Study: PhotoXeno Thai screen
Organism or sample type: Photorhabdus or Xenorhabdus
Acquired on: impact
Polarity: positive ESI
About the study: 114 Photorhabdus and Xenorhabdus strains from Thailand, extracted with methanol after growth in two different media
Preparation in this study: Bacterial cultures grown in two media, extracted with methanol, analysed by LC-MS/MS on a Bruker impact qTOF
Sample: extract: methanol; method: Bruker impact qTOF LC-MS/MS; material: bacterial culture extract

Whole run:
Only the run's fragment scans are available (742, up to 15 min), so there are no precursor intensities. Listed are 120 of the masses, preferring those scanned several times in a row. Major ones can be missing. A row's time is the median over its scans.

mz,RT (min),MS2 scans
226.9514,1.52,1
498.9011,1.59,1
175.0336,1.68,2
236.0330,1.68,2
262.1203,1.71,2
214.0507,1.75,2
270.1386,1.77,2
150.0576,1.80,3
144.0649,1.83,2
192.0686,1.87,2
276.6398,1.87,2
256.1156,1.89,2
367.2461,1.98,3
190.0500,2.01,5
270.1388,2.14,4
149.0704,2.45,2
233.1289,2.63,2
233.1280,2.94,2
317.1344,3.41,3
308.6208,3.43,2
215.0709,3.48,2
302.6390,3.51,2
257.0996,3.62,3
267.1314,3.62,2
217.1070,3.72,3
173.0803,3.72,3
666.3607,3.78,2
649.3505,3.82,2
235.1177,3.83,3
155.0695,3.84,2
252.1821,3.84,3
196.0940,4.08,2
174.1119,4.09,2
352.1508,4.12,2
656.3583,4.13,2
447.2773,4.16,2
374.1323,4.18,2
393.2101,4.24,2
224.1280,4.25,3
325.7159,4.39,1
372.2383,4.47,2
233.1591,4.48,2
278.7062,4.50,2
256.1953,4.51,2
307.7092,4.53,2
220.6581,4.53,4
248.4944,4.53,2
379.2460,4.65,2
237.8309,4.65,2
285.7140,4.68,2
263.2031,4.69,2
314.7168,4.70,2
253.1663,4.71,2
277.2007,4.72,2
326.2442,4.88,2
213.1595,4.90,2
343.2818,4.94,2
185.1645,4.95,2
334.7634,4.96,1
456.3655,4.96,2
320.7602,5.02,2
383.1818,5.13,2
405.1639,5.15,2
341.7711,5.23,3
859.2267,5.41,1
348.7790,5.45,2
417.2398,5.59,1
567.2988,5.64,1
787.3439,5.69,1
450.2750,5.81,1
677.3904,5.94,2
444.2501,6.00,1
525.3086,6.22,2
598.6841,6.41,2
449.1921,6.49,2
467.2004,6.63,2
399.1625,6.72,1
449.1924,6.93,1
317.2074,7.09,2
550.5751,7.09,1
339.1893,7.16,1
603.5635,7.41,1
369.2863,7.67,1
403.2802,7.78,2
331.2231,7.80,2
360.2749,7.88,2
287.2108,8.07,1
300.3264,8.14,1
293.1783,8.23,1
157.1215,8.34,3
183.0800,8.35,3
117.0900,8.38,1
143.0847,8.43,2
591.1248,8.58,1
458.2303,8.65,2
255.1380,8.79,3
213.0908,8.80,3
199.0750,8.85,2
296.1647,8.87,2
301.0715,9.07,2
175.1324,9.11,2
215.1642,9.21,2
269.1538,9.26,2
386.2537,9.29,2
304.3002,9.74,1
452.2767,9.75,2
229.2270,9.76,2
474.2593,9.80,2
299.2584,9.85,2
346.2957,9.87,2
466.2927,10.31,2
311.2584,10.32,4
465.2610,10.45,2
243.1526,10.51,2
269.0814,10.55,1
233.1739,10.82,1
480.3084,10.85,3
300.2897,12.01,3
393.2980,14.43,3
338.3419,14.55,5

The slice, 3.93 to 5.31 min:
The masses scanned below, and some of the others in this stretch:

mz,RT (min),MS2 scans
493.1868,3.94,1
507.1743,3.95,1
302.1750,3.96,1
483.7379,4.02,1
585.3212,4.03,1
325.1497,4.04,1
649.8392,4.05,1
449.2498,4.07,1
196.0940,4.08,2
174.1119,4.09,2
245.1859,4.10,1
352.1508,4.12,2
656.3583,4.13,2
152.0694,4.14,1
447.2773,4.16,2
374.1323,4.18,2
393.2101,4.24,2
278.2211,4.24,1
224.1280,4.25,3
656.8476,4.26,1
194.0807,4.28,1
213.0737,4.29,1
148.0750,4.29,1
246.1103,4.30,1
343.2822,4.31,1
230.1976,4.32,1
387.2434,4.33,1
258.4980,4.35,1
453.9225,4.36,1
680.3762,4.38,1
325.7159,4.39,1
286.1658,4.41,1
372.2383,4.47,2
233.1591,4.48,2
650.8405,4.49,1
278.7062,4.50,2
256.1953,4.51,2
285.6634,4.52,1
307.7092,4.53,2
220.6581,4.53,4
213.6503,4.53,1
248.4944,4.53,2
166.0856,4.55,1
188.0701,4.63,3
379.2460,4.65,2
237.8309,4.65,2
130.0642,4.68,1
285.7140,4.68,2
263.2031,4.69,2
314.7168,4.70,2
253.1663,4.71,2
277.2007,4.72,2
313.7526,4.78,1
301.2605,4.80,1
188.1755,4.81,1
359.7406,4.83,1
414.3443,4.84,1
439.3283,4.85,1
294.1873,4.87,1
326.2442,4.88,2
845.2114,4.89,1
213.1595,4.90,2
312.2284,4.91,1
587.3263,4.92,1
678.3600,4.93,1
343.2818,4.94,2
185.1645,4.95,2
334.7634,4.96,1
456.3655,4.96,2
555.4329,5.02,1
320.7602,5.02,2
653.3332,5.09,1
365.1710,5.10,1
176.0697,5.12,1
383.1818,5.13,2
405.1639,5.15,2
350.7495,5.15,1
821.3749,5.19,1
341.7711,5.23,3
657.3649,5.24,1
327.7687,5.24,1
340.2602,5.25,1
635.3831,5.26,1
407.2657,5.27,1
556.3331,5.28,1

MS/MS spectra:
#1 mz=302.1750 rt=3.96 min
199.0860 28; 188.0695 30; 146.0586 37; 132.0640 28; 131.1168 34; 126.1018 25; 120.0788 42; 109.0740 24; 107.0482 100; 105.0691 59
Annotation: Ion formula probably C18H24NO3+.
Annotated peaks:
105.0691 = C8H9+
107.0482 = C7H7O+
120.0788 = C8H10N+
132.0640 = C5H10NO3+
146.0586 = C9H8NO+
188.0695 = C11H10NO2+

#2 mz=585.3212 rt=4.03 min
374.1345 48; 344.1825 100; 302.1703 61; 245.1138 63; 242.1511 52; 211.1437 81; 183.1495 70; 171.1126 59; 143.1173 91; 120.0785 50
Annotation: Ion C26H45N6O9+, likely [M+H]+ of C26H44N6O9; structure open. This scan alone may not settle the call.
Possible structures for C26H44N6O9 [M+H]+ (probability):
0.18 CC(C)CC(NC(=O)C(CCC(N)=O)NC(=O)C1CCCN1C(=O)C(N)C(C)C)C(=O)NC(CCC(=O)O)C(=O)O
0.82 something else
Annotated peaks:
120.0785 = C8H10N+
143.1173 = C7H15N2O+
171.1126 = C8H15N2O2+
183.1495 = C10H19N2O+
211.1437 = C11H19N2O2+

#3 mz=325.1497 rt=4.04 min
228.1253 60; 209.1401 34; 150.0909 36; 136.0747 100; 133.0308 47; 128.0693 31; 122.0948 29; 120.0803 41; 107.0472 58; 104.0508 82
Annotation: No confident match or formula.

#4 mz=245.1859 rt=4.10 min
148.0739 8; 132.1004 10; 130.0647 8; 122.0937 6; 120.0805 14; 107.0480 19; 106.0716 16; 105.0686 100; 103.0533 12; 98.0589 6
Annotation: Candidate ion formulas, none certain: C12H25N2O3+, score 0.09.

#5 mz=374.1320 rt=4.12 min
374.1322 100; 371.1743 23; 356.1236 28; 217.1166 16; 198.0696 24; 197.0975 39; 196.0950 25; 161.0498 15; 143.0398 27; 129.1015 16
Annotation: Ion formula probably C16H21N3NaO6+. This ion alone may not settle the call.
Annotated peaks:
129.1015 = C6H13N2O+
198.0696 = C4H12N3O6+
356.1236 = C16H19N3NaO5+ (loss of H2O)
374.1322 = precursor

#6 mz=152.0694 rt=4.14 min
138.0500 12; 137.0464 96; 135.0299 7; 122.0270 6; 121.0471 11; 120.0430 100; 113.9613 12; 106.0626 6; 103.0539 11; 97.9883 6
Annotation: Ion C8H10NO2+, likely [M+H]+ of C8H9NO2; structure open.
Annotated peaks:
120.0430 = C7H6NO+ (loss of CH4O)

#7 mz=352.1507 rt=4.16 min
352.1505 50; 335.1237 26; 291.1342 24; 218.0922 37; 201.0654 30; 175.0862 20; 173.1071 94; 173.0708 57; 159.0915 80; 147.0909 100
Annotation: [M+H]+ of C16H21N3O6; best candidate, uncertain: Cc1cc2nc(C(N)=O)c(=O)n(CC(O)C(O)C(O)CO)c2cc1C.
Possible structures for C16H21N3O6 [M+H]+ (probability):
0.60 Cc1cc2nc(C(N)=O)c(=O)n(CC(O)C(O)C(O)CO)c2cc1C
0.08 Cc1ccc2nc(C(N)=O)c(=O)n(CC(O)C(O)C(O)CO)c2c1C
0.32 something else
Annotated peaks:
147.0909 = C9H11N2+
159.0915 = C10H11N2+
173.0708 = C10H9N2O+
173.1071 = C11H13N2+
175.0862 = C10H11N2O+
201.0654 = C11H9N2O2+
218.0922 = C11H12N3O2+
291.1342 = C15H19N2O4+ (loss of CH3NO2)
335.1237 = C16H19N2O6+ (loss of NH3)
352.1505 = precursor

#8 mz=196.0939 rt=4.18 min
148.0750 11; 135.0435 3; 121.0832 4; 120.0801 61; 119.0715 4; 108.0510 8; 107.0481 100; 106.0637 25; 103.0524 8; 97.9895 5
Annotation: Ion C8H15NNaO3+, likely [M+Na]+ of C8H15NO3; structure open. Class: Carboxylic acids and derivatives. This ion alone may not settle the call.
Annotated peaks:
107.0481 = C7H7O+
120.0801 = C8H10N+

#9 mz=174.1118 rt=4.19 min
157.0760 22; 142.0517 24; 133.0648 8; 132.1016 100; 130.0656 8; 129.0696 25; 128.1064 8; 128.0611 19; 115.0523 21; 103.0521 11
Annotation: Appears at about the same time as scan 8, and together they fit one molecule, C8H15NO3, as [M+Na]+ there and [M+H]+ here. So this ion is probably C8H16NO3+.

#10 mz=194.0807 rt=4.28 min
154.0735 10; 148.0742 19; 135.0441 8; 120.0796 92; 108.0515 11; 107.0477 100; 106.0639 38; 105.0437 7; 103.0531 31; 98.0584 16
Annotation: C10H12NO3+ fits the precursor's mass; [M+H]+ of C10H11NO3. Structure not assigned.
Annotated peaks:
98.0584 = C5H8NO+ (loss of C5H4O2)
103.0531 = C8H7+ (loss of C2H5NO3)
106.0639 = C7H8N+ (loss of C3H4O3)
107.0477 = C7H7O+ (loss of C3H5NO2)
120.0796 = C8H10N+ (loss of C2H2O3)
135.0441 = C8H7O2+ (loss of C2H5NO)
148.0742 = C9H10NO+ (loss of CH2O2)

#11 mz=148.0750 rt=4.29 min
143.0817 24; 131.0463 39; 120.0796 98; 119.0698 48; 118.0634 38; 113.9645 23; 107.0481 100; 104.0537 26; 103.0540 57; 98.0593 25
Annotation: Ion formula C9H10NO+; adduct and structure open.

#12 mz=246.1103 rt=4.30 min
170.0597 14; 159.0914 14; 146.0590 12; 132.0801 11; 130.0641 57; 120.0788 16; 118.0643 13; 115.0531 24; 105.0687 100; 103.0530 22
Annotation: Ion formula probably C12H17NNaO3+. This ion alone may not settle the call.
Annotated peaks:
115.0531 = C9H7+
118.0643 = C8H8N+
130.0641 = C9H8N+
132.0801 = C9H10N+
146.0590 = C9H8NO+

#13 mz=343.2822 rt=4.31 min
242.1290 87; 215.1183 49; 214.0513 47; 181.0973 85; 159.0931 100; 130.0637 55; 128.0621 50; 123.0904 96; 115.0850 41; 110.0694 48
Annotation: Fragments with one fitting formula: 115.0850 C5H11N2O+.

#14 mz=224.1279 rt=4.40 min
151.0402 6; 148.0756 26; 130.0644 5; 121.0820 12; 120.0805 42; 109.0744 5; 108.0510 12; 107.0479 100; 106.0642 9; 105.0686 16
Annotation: Ion formula probably C12H18NO3+.
Annotated peaks:
105.0686 = C8H9+
106.0642 = C7H8N+
107.0479 = C7H7O+
120.0805 = C8H10N+
130.0644 = C9H8N+
148.0756 = C9H10NO+ (loss of C3H8O2)

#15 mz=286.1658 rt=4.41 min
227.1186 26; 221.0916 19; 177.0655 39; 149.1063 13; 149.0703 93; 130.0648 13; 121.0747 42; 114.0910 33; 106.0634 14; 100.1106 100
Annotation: Ion formula probably C15H20N5O+. This scan alone may not settle the call.
Annotated peaks:
100.1106 = C6H14N+
106.0634 = C7H8N+
114.0910 = C6H12NO+
121.0747 = C7H9N2+
130.0648 = C9H8N+
149.0703 = C8H9N2O+
149.1063 = C9H13N2+
227.1186 = C14H15N2O+ (loss of CH5N3)

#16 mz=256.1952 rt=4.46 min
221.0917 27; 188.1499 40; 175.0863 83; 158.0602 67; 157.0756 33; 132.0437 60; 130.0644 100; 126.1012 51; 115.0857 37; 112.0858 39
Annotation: No confident match or formula.

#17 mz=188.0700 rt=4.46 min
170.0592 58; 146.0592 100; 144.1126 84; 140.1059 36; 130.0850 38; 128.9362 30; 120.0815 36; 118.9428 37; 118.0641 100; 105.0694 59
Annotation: Ion formula C11H10NO2+; adduct and structure open. Much of the strong signal is not assigned to this ion.

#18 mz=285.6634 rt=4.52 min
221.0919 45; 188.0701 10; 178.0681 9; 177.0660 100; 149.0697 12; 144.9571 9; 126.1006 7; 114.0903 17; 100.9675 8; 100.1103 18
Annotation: Not annotated.

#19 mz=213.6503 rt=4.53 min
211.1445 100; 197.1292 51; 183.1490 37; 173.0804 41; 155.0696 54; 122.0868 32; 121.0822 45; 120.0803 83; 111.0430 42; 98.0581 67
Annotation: Unknown.

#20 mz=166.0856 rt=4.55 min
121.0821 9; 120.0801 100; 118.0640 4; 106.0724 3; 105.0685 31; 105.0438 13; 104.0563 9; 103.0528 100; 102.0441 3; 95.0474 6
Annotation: [M+H]+ of C9H11NO2: Phenylalanine, NC(Cc1ccccc1)C(=O)O. Class: Carboxylic acids and derivatives.
Possible structures for C9H11NO2 [M+H]+ (probability):
0.90 Phenylalanine, NC(Cc1ccccc1)C(=O)O
0.10 something else
Annotated peaks:
95.0474 = C6H7O+ (loss of C3H5NO)
103.0528 = C8H7+ (loss of CH5NO2)
105.0685 = C8H9+ (loss of CH3NO2)
118.0640 = C8H8N+ (loss of CH4O2)
120.0801 = C8H10N+ phenylalanine immonium

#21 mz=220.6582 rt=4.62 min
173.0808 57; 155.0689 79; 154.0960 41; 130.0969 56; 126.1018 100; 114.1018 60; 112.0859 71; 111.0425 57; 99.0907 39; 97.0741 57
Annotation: Unknown.

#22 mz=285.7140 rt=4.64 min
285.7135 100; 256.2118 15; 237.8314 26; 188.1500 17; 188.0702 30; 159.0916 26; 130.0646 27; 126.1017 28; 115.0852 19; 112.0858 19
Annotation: Not annotated.

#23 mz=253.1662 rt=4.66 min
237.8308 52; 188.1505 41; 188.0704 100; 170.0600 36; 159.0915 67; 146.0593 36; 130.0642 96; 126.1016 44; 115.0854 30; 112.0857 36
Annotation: Fragments with one fitting formula: 115.0854 C5H11N2O+.

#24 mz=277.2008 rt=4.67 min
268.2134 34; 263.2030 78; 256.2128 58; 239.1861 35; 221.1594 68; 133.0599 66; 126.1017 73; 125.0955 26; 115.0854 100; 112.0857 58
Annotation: Fragments with one fitting formula: 115.0854 C5H11N2O+.

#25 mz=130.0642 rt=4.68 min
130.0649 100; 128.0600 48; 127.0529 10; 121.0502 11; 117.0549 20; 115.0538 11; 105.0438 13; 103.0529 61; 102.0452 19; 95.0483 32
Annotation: Ion C9H8N+, likely [M+H]+ of C9H7N; structure open.

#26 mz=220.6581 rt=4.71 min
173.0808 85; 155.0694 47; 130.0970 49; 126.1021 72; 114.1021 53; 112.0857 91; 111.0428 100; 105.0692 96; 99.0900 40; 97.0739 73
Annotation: No annotation.

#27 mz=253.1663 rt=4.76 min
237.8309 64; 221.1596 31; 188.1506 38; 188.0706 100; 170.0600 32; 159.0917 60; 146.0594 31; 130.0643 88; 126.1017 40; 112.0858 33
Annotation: Unknown.

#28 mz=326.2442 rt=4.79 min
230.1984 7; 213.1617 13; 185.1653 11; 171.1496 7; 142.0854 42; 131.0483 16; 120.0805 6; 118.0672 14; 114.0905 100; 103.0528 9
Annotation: Candidate ion formulas, none certain: C15H37NO4P+, score 0.14.

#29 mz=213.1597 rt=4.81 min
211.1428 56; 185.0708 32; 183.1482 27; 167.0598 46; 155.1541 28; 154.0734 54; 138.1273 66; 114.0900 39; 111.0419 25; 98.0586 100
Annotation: Candidate ion formulas, none certain: C11H21N2O2+, score 0.17. Mass differences fit CH2O to 183.1482, C2H5NO2 to 138.1273. Fragments with one fitting formula: 155.1541 C9H19N2+.

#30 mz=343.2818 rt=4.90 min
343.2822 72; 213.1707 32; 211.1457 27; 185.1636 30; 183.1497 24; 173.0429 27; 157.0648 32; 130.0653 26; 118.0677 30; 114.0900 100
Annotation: Ion formula probably C16H35N6O2+. This scan alone may not settle the call.
Annotated peaks:
114.0900 = C6H12NO+
130.0653 = C9H8N+
157.0648 = C11H9O+
183.1497 = C10H19N2O+
185.1636 = C10H21N2O+
213.1707 = C10H21N4O+
343.2822 = precursor

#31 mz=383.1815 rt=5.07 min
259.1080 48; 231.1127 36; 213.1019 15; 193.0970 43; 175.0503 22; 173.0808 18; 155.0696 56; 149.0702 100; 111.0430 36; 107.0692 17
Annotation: Ion formula probably C18H27N2O7+. This scan alone may not settle the call.
Annotated peaks:
107.0692 = C4H11O3+
111.0430 = C6H7O2+
149.0702 = C8H9N2O+
155.0696 = C8H11O3+
173.0808 = C8H13O4+
175.0503 = C9H7N2O2+
193.0970 = C10H13N2O2+
231.1127 = C13H15N2O2+

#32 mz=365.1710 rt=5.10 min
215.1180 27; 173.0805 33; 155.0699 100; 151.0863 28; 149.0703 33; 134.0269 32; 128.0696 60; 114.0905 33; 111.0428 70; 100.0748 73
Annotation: Candidate ion formulas, none certain: C15H29N2O6S+, score 0.12.

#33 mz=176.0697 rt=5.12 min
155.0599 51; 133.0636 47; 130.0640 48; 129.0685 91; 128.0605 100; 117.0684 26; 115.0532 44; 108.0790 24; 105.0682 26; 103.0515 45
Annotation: Ion C10H10NO2+, likely [M+H]+ of C10H9NO2; structure open. Much of the strong signal is not assigned to this ion.

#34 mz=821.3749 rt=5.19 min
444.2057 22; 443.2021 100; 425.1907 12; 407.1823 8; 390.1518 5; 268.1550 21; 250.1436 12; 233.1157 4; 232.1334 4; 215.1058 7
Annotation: Ion formula probably C41H52ClF2N10O4+.

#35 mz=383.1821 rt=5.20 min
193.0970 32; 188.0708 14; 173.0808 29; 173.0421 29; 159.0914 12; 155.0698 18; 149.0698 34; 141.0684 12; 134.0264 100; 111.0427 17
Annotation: Ion C18H27N2O7+, likely [M+H]+ of C18H26N2O7; structure open. This scan alone may not settle the call.
Annotated peaks:
111.0427 = C6H7O2+
141.0684 = C11H9+
149.0698 = C8H9N2O+
155.0698 = C8H11O3+
159.0914 = C10H11N2+
173.0421 = C7H9O5+
173.0808 = C8H13O4+
188.0708 = C11H10NO2+
193.0970 = C10H13N2O2+

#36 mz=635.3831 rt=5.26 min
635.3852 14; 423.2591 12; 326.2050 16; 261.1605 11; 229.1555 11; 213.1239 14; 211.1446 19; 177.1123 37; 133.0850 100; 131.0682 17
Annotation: [M+H]+ of C28H58O15, probably HO-PEG14-OH, OCCOCCOCCOCCOCCOCCOCCOCCOCCOCCOCCOCCOCCOCCO. Class: Organooxygen compounds.
Possible structures for C28H58O15 [M+H]+ (probability):
0.83 HO-PEG14-OH, OCCOCCOCCOCCOCCOCCOCCOCCOCCOCCOCCOCCOCCOCCO
0.17 something else
Annotated peaks:
131.0682 = C6H11O3+
133.0850 = C6H13O3+ (piece *CCOCCOCCO)
177.1123 = C8H17O4+ (piece *CCOCCOCCOCCO)
211.1446 = C16H19+
213.1239 = C15H17O+
229.1555 = C16H21O+
261.1605 = C20H21+
635.3852 = precursor

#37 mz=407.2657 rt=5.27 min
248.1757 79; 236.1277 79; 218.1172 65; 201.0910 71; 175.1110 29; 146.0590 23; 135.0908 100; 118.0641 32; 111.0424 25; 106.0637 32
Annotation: Candidate ion formulas, none certain: C26H35N2O2+, score 0.35.

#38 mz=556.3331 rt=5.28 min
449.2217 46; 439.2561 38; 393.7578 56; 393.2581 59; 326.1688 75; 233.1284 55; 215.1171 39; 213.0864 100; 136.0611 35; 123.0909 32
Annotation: No confident match or formula.

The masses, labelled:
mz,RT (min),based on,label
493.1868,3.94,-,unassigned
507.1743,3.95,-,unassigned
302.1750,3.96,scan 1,tentatively C18H24NO3+
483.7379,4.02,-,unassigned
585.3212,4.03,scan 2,probably C26H44N6O9 [M+H]+
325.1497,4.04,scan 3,unassigned
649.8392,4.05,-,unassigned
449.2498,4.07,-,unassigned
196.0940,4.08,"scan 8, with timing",probably [M+Na]+ of the molecule that gives 174.1119 (C8H15NO3)
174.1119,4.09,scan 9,probably C8H15NO3 [M+H]+ (the spectrum may be mixed)
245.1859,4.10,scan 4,unassigned
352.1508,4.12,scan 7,"tentatively Cc1cc2nc(C(N)=O)c(=O)n(CC(O)C(O)C(O)CO)c2cc1C, C16H21N3O6 [M+H]+"
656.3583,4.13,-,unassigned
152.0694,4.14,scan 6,probably C8H9NO2 [M+H]+
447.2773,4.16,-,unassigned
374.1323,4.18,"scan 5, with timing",probably [M+Na]+ of the molecule that gives 352.1508 (C16H21N3O6)
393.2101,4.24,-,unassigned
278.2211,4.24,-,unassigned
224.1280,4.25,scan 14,tentatively C12H18NO3+
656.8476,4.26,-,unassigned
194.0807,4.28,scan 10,probably C10H11NO3 [M+H]+
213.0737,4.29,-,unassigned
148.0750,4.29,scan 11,probably C9H10NO+
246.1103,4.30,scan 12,tentatively C12H17NNaO3+
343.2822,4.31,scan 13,unassigned
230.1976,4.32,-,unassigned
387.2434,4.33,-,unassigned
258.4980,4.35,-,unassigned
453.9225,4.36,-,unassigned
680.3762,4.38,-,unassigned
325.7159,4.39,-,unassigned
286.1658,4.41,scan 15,tentatively C15H20N5O+
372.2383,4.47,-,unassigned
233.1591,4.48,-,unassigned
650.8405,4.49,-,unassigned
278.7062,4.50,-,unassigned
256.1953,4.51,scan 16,unassigned
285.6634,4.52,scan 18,unassigned
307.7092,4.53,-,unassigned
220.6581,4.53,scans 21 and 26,unassigned
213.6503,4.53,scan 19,unassigned
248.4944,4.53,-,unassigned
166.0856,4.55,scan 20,"Phenylalanine, C9H11NO2 [M+H]+"
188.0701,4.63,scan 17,probably C11H10NO2+ (the spectrum may be mixed)
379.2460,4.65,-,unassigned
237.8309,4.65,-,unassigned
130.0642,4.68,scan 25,probably C9H7N [M+H]+
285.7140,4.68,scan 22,unassigned
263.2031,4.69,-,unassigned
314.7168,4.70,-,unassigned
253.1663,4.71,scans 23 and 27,unassigned
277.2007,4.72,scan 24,unassigned
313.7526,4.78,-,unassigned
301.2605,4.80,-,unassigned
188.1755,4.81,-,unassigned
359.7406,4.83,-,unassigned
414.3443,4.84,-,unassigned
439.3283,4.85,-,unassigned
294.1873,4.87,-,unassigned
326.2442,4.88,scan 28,unassigned
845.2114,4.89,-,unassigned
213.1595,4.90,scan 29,unassigned
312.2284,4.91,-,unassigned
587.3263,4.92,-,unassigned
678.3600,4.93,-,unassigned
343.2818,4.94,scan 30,tentatively C16H35N6O2+
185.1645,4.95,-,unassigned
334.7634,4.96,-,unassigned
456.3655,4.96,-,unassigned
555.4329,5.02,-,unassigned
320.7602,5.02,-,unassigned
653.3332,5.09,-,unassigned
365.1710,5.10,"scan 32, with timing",probably [M+H-H2O]+ of the molecule that gives 383.1818 (C18H26N2O7)
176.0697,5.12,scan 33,probably C10H9NO2 [M+H]+ (the spectrum may be mixed)
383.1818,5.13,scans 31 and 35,probably C18H26N2O7 [M+H]+
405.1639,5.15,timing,probably [M+Na]+ of the molecule that gives 383.1818 (C18H26N2O7)
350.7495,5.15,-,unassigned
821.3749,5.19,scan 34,tentatively C41H52ClF2N10O4+
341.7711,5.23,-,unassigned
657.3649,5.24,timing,"probably [M+Na]+ of the molecule that gives 635.3831 (likely HO-PEG14-OH), usually a lab contaminant"
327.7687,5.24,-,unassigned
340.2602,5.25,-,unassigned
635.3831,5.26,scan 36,"likely HO-PEG14-OH, C28H58O15 [M+H]+, usually a lab contaminant"
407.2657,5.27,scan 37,unassigned
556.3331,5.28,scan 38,unassigned

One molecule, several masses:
- At 4.09 min, 2 masses probably come from one molecule, C8H15NO3: 174.1119 [M+H]+ and 196.0940 [M+Na]+.
- At 4.12 min, 2 masses probably come from one molecule, tentatively Cc1cc2nc(C(N)=O)c(=O)n(CC(O)C(O)C(O)CO)c2cc1C (C16H21N3O6): 352.1508 [M+H]+ and 374.1323 [M+Na]+.
- At 5.13 min, 3 masses probably come from one molecule, C18H26N2O7: 383.1818 [M+H]+, 405.1639 [M+Na]+ and 365.1710 [M+H-H2O]+.
- At 5.26 min, 2 masses probably come from one molecule, likely HO-PEG14-OH (C28H58O15), usually a lab contaminant: 635.3831 [M+H]+ and 657.3649 [M+Na]+.